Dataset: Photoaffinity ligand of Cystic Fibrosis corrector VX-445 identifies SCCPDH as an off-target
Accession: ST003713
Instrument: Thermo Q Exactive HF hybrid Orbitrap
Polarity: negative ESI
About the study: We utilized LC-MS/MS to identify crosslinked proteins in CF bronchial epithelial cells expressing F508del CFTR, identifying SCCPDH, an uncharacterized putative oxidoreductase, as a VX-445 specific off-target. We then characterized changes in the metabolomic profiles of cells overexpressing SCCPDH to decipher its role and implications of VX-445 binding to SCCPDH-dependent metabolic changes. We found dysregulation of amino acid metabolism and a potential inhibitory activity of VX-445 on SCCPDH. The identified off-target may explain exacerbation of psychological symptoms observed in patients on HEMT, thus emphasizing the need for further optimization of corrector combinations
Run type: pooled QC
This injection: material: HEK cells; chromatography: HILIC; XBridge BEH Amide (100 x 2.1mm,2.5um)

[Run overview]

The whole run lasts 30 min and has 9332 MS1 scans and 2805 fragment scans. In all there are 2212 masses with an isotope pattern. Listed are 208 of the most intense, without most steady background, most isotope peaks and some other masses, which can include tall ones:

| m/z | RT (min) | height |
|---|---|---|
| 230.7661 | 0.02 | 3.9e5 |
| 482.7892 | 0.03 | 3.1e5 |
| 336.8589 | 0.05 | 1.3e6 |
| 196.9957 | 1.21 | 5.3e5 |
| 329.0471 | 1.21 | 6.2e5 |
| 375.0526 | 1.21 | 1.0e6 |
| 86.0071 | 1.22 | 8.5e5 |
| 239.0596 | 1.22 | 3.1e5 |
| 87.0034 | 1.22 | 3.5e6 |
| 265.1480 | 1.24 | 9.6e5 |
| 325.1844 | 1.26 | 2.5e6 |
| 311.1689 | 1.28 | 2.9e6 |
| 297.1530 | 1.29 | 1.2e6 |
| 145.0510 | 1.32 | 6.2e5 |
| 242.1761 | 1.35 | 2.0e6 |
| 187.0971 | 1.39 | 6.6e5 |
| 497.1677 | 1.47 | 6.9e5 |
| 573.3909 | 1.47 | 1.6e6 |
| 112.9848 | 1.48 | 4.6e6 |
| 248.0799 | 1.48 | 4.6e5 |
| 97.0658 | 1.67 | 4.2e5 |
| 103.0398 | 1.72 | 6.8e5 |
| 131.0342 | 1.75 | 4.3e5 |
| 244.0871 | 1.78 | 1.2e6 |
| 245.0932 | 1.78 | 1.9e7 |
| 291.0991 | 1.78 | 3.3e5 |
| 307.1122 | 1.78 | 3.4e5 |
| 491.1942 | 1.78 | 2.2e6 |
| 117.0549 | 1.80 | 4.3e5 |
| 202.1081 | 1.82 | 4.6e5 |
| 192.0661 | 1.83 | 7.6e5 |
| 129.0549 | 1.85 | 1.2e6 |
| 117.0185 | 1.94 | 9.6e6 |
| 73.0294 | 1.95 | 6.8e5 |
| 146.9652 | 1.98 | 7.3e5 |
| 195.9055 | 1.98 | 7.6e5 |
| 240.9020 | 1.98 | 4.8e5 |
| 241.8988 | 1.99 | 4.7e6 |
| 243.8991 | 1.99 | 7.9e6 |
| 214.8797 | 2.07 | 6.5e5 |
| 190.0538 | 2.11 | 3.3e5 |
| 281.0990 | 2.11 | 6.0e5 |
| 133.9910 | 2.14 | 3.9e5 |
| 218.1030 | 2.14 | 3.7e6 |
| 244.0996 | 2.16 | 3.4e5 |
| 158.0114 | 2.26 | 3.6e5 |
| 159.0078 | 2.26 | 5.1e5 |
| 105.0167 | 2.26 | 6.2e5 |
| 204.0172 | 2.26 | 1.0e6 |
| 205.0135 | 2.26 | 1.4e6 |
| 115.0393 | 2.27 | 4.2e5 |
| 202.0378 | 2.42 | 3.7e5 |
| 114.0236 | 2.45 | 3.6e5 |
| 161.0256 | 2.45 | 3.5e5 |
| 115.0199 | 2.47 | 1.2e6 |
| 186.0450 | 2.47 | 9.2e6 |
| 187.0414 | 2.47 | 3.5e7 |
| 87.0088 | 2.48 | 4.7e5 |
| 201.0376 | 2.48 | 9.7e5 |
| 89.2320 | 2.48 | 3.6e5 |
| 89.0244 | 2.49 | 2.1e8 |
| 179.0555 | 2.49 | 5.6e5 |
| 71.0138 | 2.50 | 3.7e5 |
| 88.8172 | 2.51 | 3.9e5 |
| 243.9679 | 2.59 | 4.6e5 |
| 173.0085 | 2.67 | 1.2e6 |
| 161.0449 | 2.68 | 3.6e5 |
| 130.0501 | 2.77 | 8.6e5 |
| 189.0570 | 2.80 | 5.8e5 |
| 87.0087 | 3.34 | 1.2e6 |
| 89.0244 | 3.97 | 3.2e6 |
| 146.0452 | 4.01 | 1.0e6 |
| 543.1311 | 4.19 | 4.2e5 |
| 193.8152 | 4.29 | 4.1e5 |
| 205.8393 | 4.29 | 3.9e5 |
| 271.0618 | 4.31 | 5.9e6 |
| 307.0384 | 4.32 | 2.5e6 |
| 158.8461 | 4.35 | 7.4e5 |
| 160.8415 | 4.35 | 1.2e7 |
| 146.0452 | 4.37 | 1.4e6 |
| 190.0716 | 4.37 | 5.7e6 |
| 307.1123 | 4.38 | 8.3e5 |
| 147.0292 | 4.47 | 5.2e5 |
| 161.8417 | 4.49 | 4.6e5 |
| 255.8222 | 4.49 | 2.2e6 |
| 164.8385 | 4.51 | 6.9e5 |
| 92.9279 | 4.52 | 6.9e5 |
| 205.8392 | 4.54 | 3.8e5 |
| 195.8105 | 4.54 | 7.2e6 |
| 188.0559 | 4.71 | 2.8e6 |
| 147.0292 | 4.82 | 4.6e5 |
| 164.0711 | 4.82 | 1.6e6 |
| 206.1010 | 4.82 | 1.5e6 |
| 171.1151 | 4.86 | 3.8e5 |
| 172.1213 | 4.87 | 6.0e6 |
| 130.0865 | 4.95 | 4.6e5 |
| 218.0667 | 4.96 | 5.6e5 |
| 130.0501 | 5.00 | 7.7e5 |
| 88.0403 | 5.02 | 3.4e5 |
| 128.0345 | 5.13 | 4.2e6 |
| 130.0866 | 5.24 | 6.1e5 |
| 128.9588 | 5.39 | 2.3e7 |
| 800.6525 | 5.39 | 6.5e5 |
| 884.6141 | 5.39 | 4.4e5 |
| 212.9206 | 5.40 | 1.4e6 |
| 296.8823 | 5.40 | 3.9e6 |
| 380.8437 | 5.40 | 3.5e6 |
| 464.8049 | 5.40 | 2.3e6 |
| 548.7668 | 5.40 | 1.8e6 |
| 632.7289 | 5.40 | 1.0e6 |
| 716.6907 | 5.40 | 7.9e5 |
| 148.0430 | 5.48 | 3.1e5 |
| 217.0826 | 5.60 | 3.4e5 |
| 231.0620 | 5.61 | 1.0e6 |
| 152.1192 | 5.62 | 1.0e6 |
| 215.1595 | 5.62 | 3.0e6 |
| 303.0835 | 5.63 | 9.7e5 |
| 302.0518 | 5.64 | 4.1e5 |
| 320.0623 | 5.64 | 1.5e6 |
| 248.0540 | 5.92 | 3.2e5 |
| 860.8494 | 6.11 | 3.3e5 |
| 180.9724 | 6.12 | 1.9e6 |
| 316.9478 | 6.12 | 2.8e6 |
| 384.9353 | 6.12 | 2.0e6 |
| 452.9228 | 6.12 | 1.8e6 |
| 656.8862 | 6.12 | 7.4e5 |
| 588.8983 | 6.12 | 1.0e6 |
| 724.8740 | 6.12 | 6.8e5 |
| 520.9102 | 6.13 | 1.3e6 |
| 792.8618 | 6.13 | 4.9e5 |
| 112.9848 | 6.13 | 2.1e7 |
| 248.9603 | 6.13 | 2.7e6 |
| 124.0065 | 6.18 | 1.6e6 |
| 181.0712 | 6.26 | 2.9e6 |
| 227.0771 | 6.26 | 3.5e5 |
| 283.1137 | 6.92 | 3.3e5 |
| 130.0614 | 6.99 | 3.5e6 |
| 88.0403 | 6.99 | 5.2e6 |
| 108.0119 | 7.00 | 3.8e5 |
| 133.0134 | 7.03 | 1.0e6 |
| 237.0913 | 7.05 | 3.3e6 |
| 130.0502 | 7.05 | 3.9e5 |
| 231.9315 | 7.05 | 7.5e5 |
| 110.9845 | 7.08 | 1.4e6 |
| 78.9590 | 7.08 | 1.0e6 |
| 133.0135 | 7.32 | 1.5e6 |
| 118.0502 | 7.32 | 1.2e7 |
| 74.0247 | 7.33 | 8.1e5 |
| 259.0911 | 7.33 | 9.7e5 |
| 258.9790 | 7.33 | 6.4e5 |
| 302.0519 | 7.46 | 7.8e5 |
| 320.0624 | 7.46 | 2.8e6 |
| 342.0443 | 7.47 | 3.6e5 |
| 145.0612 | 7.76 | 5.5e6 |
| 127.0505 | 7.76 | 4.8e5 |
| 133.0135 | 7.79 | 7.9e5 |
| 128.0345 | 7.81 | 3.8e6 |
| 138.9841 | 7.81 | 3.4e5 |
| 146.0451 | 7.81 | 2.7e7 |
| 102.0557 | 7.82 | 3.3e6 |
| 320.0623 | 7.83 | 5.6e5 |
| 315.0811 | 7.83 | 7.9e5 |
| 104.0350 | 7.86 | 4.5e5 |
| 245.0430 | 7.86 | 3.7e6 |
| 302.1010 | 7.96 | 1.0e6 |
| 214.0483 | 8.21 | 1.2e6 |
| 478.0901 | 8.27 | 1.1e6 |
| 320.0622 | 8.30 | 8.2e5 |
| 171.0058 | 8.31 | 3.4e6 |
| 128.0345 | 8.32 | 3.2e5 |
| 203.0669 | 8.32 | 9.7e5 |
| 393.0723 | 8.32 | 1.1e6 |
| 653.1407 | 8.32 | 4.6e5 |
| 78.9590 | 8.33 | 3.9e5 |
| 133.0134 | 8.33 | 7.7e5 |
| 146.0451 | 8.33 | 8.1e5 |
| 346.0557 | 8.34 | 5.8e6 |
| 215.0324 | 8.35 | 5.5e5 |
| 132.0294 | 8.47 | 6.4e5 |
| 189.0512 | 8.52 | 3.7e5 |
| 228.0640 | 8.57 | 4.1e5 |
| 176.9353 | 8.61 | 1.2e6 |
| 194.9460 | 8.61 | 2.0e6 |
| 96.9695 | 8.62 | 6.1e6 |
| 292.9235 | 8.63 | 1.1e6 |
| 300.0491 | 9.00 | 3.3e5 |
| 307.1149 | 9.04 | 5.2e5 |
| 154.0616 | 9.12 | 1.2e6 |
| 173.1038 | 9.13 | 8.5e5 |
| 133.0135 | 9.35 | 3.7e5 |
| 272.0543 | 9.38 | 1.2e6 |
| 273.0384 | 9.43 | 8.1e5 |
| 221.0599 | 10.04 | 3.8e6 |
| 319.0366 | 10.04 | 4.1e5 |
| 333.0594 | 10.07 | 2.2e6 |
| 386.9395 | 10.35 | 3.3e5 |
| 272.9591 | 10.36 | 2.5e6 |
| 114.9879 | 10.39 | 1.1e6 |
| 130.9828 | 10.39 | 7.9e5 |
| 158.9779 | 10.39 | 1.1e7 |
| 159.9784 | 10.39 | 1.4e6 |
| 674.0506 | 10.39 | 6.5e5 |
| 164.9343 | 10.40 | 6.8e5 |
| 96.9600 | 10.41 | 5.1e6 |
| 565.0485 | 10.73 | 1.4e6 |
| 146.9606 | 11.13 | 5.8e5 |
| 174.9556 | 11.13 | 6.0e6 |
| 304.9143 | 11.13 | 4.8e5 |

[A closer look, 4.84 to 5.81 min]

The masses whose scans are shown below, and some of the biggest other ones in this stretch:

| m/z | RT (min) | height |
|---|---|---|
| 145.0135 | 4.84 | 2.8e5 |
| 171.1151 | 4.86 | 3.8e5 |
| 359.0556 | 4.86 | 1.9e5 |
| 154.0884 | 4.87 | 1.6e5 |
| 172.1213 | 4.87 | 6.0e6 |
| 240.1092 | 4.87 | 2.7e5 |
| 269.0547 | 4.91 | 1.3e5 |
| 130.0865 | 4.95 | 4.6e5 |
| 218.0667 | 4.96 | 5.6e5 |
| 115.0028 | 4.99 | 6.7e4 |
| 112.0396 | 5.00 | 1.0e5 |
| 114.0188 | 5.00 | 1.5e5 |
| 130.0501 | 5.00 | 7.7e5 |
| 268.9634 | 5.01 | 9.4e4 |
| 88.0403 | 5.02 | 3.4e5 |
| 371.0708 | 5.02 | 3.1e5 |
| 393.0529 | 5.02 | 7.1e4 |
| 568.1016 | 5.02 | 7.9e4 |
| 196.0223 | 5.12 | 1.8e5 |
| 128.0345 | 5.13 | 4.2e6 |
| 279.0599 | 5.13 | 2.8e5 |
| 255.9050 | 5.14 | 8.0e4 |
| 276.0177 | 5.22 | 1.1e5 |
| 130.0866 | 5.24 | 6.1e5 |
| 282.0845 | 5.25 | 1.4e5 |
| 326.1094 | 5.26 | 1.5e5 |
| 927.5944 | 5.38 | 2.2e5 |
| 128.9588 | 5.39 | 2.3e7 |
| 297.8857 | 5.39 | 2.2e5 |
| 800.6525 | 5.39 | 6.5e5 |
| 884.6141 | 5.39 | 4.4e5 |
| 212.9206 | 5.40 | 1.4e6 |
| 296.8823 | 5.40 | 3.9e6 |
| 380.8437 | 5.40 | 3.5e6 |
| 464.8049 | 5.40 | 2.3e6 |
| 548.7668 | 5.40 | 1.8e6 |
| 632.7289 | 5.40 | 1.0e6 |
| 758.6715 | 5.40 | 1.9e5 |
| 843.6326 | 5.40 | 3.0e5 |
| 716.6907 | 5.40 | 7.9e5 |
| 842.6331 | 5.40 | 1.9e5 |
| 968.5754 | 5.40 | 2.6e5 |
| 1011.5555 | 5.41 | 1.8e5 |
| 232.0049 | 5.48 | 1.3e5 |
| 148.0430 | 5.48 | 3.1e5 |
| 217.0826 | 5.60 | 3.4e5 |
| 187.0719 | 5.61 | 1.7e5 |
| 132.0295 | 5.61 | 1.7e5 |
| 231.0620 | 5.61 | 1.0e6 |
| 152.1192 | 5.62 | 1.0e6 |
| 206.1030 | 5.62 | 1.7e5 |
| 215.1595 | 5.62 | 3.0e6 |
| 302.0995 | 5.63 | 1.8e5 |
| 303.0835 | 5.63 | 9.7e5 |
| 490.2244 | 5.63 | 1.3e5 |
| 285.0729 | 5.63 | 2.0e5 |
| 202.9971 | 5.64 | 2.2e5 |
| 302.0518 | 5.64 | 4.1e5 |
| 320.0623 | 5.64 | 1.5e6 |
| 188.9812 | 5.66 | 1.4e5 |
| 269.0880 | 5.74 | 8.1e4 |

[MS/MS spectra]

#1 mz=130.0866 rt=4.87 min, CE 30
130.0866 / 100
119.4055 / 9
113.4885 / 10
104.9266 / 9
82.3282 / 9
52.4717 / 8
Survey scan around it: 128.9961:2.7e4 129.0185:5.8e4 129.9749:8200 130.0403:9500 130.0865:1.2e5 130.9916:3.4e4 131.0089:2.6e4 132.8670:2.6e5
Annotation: Ion formula C6H12NO2-; adduct and structure open. This scan alone may not settle the call.

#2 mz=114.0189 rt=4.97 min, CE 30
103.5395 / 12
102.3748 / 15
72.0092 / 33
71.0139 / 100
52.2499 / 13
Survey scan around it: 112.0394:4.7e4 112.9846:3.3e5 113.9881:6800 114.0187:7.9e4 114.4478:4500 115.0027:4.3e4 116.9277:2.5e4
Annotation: Ion C4H4NO3-, likely [M-H]- of C4H5NO3; structure open. Estimated probability 1.00.
Assigned peaks: 72.0092 = C2H2NO2-; 71.0139 = C3H3O2-
Structure candidates for C4H5NO3 [M-H]-, most likely first: 4-oxoazetidine-2-carboxylic acid, O=C1CC(C(=O)O)N1 45%; 1H-pyrrole-2,3,5-triol, Oc1cc(O)c(O)[nH]1 12%; other 43%

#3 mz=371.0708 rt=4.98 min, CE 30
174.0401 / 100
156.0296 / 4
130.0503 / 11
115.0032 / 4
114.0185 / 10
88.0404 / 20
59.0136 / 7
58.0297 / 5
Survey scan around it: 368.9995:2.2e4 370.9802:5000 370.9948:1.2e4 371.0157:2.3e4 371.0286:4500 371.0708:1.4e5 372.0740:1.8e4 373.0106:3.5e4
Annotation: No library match. Formula candidates: C18H15N2O5S- 0.32; C14H15N2O10- 0.24.

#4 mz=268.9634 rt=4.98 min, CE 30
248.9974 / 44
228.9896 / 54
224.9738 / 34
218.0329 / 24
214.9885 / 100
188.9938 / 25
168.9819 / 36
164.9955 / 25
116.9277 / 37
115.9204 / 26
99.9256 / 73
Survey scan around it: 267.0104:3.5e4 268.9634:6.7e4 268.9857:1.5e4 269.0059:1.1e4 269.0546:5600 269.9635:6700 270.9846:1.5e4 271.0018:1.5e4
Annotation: Likely inorganic or metal-containing ion. This scan alone may not settle the call. Estimated probability 0.78.

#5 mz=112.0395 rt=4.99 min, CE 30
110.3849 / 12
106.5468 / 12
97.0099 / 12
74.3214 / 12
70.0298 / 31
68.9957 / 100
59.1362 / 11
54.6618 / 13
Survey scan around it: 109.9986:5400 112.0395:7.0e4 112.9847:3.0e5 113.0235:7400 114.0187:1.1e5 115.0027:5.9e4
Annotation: Best ion formula, uncertain: C5H6NO2-. Another ion of the same compound would help confirm this. Much of the strong signal is not assigned to this ion.

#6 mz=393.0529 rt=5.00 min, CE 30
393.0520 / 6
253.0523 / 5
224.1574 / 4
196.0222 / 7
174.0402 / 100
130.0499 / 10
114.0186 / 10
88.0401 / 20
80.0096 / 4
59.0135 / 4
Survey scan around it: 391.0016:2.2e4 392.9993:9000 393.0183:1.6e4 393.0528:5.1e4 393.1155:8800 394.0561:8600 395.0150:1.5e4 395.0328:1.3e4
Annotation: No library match. Formula candidates: C11H13N4O12- 0.34.

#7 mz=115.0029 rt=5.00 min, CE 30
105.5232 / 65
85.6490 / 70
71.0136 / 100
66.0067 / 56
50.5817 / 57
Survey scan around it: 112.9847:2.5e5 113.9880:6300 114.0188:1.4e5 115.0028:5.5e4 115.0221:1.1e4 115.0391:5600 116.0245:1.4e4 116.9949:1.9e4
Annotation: Ion formula C4H3O4-; adduct and structure open. This scan alone may not settle the call. Much of the strong signal is not assigned to this ion.

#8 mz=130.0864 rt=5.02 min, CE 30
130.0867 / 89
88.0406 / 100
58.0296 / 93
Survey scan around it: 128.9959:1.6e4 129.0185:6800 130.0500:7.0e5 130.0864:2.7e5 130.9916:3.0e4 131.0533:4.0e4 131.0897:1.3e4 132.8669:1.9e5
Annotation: Ion C6H12NO2-, likely [M-H]- of C6H13NO2; structure open. Estimated probability 0.87. Likely class: Carboxylic acids and derivatives. The spectrum may be mixed.
Assigned peaks: 130.0867 = C6H12NO2- (precursor); 88.0406 = C3H6NO2-; 58.0296 = C2H4NO-
Structure candidates for C6H13NO2 [M-H]-, most likely first: Leucine, CC(C)CC(N)C(=O)O 31%; 2-(propan-2-ylamino)propanoic acid, CC(C)NC(C)C(=O)O 10%; other 59%

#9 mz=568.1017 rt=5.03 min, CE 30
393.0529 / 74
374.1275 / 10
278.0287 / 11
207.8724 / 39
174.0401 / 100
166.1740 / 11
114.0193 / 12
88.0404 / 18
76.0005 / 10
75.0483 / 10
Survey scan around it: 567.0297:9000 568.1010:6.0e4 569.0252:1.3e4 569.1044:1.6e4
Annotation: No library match. No confident formula.

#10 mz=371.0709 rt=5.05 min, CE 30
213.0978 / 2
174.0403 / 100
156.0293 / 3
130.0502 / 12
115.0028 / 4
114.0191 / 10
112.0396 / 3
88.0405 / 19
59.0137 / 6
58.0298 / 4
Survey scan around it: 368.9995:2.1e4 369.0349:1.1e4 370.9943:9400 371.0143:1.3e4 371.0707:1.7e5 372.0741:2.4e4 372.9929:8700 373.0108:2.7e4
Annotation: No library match. Formula candidates: C14H15N2O10- 0.36; C18H15N2O5S- 0.12.

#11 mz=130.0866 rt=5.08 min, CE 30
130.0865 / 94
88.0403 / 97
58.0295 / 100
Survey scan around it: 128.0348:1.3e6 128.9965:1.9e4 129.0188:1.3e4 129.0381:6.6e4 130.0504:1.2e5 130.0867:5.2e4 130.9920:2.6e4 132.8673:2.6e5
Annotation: Ion C6H12NO2-, likely [M-H]- of C6H13NO2; structure open. Estimated probability 0.87. The spectrum may be mixed.
Assigned peaks: 130.0865 = C6H12NO2- (precursor); 88.0403 = C3H6NO2-; 58.0295 = C2H4NO-
Structure candidates for C6H13NO2 [M-H]-, most likely first: Leucine, CC(C)CC(N)C(=O)O 31%; 2-(propan-2-ylamino)propanoic acid, CC(C)NC(C)C(=O)O 10%; other 59%

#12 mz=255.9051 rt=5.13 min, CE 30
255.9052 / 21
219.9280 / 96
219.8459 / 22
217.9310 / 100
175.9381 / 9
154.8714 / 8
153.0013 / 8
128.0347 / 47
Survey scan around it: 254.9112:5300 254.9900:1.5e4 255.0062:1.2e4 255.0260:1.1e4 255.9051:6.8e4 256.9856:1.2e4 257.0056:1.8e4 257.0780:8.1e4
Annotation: Likely inorganic or metal-containing ion. Estimated probability 0.65.

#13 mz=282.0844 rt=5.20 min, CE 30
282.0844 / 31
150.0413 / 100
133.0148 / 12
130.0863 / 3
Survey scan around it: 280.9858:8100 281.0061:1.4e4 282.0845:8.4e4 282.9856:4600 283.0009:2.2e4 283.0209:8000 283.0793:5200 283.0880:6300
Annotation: [M-H]- of C10H13N5O5; probably Guanosine, Nc1nc2c(ncn2C2OC(CO)C(O)C2O)c(=O)[nH]1 or a near isomer. Estimated probability 0.79.
Assigned peaks: 282.0844 = C10H12N5O5- (precursor); 150.0413 = C5H4N5O-
Structure candidates for C10H13N5O5 [M-H]-, most likely first: Guanosine, Nc1nc2c(ncn2C2OC(CO)C(O)C2O)c(=O)[nH]1 32%; Nc1nc2c(ncn2C2(O)COC(CO)C2O)c(=O)[nH]1 5%; other 63%

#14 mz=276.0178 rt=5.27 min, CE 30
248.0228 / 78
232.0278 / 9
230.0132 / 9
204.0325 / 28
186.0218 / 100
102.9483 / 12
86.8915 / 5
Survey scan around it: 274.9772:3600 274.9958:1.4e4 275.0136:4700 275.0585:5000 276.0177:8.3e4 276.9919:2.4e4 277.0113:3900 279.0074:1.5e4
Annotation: Best ion formula, uncertain: C9H10NO7S-. Estimated probability 0.67.
Assigned peaks: 248.0228 = C8H10NO6S-; 232.0278 = C8H10NO5S-; 230.0132 = C8H8NO5S-; 204.0325 = C7H10NO4S-; 186.0218 = C7H8NO3S-

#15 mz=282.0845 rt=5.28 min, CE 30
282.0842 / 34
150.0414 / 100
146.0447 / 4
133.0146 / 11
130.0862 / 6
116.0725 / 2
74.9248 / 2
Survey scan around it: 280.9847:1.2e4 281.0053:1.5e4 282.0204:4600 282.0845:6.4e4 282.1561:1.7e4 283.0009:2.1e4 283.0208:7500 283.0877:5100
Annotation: [M-H]- of C10H13N5O5; probably Guanosine, Nc1nc2c(ncn2C2OC(CO)C(O)C2O)c(=O)[nH]1 or a near isomer. Estimated probability 0.78.
Assigned peaks: 282.0842 = C10H12N5O5- (precursor); 150.0414 = C5H4N5O-; 146.0447 = C5H8NO4-
Structure candidates for C10H13N5O5 [M-H]-, most likely first: Guanosine, Nc1nc2c(ncn2C2OC(CO)C(O)C2O)c(=O)[nH]1 32%; Nc1nc2c(ncn2C2(O)COC(CO)C2O)c(=O)[nH]1 5%; other 63%

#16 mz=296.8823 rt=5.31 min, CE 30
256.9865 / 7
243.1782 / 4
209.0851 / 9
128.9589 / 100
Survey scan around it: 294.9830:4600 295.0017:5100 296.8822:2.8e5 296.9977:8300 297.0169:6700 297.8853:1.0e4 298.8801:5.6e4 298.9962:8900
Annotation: Likely inorganic or metal-containing ion. Estimated probability 0.65.

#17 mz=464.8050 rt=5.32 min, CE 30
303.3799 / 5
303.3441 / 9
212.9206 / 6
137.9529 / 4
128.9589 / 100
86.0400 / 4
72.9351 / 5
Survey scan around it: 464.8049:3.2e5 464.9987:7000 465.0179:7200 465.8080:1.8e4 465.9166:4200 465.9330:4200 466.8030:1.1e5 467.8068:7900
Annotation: Likely inorganic or metal-containing ion. This scan alone may not settle the call. Estimated probability 0.78.

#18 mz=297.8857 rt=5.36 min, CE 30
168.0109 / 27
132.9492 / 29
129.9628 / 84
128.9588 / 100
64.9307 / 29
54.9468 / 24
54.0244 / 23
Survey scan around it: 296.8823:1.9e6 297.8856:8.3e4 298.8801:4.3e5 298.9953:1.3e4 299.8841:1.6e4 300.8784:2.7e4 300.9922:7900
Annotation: Likely inorganic or metal-containing ion. Estimated probability 0.65.

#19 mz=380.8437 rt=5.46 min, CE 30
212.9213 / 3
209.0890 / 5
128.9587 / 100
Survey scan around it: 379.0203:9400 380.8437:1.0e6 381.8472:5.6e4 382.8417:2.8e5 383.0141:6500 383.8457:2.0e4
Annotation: Likely inorganic or metal-containing ion. Estimated probability 0.65.

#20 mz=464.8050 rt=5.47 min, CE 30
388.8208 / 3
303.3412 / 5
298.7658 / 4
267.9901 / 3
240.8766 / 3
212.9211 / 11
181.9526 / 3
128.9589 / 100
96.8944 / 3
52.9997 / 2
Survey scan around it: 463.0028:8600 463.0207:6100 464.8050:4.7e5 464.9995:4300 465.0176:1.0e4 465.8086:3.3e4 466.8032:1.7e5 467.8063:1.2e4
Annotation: Likely inorganic or metal-containing ion. This scan alone may not settle the call. Estimated probability 0.78.

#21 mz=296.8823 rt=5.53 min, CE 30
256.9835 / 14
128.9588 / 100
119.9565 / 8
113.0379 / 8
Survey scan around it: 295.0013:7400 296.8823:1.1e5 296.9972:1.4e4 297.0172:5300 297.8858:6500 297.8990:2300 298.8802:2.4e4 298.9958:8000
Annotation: Likely inorganic or metal-containing ion. Estimated probability 0.65.

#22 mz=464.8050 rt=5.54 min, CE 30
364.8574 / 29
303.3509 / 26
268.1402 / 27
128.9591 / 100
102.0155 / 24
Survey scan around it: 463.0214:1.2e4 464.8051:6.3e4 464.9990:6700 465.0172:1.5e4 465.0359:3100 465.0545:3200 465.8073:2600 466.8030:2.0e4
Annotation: Likely inorganic or metal-containing ion. This scan alone may not settle the call. Estimated probability 0.78.

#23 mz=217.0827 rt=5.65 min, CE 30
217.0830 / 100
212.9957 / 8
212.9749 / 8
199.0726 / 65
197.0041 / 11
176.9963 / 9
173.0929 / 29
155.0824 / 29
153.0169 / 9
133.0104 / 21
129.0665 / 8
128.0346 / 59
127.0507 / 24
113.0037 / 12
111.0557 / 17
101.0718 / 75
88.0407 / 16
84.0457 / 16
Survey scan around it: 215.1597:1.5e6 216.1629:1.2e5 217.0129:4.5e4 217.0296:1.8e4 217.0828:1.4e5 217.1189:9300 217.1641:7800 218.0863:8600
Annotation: [M-H]- of C8H14N2O5; best candidate, uncertain: N-lactoylglutamine, CC(O)C(=O)NC(CCC(N)=O)C(=O)O. Estimated probability 0.66. Likely class: Carboxylic acids and derivatives.
Assigned peaks: 217.0830 = C8H13N2O5- (precursor); 199.0726 = C8H11N2O4-; 173.0929 = C7H13N2O3-; 155.0824 = C7H11N2O2-; 129.0665 = C5H9N2O2-; 128.0346 = C5H6NO3-; 127.0507 = C5H7N2O2-; 111.0557 = C5H7N2O-; 101.0718 = C4H9N2O-; 88.0407 = C3H6NO2-; 84.0457 = C4H6NO-
Structure candidates for C8H14N2O5 [M-H]-, most likely first: N-lactoylglutamine, CC(O)C(=O)NC(CCC(N)=O)C(=O)O 66%; other 34%

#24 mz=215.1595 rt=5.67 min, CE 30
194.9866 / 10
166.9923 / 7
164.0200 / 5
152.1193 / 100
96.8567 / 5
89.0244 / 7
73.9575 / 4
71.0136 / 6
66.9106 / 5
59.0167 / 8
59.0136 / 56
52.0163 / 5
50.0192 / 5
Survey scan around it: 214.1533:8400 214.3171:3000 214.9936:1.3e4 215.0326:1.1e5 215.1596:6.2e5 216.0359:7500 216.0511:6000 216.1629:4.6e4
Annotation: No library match. No confident formula.

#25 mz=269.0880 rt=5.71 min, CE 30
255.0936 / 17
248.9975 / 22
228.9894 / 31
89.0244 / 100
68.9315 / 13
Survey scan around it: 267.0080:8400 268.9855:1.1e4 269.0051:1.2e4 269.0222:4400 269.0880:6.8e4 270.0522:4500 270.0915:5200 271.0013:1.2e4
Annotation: Best ion formula, uncertain: C9H17O9-. Estimated probability 0.82.
Assigned peaks: 89.0244 = C3H5O3-

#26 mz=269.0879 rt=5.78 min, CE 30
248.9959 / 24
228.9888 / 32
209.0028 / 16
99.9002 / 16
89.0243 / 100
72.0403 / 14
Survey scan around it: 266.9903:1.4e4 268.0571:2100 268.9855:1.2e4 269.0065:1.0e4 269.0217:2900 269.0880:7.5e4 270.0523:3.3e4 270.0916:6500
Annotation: Best ion formula, uncertain: C9H17O9-.

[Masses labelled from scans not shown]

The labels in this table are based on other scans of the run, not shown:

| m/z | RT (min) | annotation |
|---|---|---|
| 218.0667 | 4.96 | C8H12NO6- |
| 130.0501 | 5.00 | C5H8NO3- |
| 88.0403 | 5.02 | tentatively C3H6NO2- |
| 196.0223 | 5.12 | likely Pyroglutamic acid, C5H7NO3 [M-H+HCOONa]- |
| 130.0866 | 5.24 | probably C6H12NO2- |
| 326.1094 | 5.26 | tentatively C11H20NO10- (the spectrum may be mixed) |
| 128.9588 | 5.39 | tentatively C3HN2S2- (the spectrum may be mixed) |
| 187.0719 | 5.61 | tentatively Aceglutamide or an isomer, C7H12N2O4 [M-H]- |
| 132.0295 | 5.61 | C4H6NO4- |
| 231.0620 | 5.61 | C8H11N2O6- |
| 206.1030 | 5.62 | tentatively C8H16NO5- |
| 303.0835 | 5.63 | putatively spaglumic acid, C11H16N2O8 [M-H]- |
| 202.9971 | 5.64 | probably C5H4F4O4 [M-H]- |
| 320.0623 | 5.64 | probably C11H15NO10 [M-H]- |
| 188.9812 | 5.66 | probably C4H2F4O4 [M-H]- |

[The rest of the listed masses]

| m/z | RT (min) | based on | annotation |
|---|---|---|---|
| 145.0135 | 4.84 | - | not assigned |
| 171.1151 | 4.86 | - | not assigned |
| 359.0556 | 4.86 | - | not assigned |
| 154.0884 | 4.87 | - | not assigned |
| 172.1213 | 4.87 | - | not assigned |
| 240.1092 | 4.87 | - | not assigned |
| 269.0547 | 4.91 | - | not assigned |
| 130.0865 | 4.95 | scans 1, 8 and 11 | probably C6H13NO2 [M-H]- (the spectrum may be mixed) |
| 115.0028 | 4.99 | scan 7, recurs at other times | probably C4H3O4- (the spectrum may be mixed) (perhaps background, or a peak's tail) |
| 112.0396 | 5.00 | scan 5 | tentatively C5H6NO2- (the spectrum may be mixed) |
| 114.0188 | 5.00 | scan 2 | probably C4H5NO3 [M-H]- |
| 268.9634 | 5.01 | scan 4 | probably an inorganic or metal-containing ion |
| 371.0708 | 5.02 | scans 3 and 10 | not assigned |
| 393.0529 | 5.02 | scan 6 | not assigned |
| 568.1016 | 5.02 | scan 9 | not assigned |
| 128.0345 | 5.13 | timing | probably [M-H]- of the molecule that gives 196.0223 (likely Pyroglutamic acid) |
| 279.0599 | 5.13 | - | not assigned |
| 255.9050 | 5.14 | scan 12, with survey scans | probably an isotope peak of 253.9080 |
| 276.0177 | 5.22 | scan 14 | tentatively C9H10NO7S- |
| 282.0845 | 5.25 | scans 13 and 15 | likely Guanosine or an isomer, C10H13N5O5 [M-H]- |
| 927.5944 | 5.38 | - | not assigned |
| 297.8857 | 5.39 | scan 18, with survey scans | probably an isotope peak of 296.8823 |
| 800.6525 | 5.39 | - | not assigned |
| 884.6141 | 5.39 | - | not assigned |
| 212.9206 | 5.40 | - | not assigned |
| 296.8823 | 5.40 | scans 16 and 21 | probably an inorganic or metal-containing ion |
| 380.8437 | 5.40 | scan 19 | probably an inorganic or metal-containing ion |
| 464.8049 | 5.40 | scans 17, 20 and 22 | probably an inorganic or metal-containing ion |
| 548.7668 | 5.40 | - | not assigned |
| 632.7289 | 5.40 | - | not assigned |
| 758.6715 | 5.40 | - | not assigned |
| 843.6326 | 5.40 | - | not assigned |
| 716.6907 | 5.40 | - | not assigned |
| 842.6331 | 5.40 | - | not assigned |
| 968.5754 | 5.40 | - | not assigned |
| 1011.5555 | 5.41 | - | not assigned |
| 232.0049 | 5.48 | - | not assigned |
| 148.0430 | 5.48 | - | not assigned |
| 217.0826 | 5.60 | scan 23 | tentatively N-lactoylglutamine, C8H14N2O5 [M-H]- |
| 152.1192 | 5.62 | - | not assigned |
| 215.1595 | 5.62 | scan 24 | not assigned |
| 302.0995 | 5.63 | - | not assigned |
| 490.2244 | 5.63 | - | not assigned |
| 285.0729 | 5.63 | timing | probably [M-H-H2O]- of the molecule that gives 303.0835 (putatively spaglumic acid) |
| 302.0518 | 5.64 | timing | probably [M-H-H2O]- of the molecule that gives 320.0623 (C11H15NO10) |
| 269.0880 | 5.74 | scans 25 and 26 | tentatively C9H17O9- |

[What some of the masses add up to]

- At 5.12 min, 2 masses probably come from one molecule, likely Pyroglutamic acid (C5H7NO3): 196.0223 [M-H+HCOONa]- and 128.0345 [M-H]-.
- At 5.63 min, 2 masses probably come from one molecule, putatively spaglumic acid (C11H16N2O8): 303.0835 [M-H]- and 285.0729 [M-H-H2O]-.
- At 5.64 min, 2 masses probably come from one molecule, C11H15NO10: 320.0623 [M-H]- and 302.0518 [M-H-H2O]-.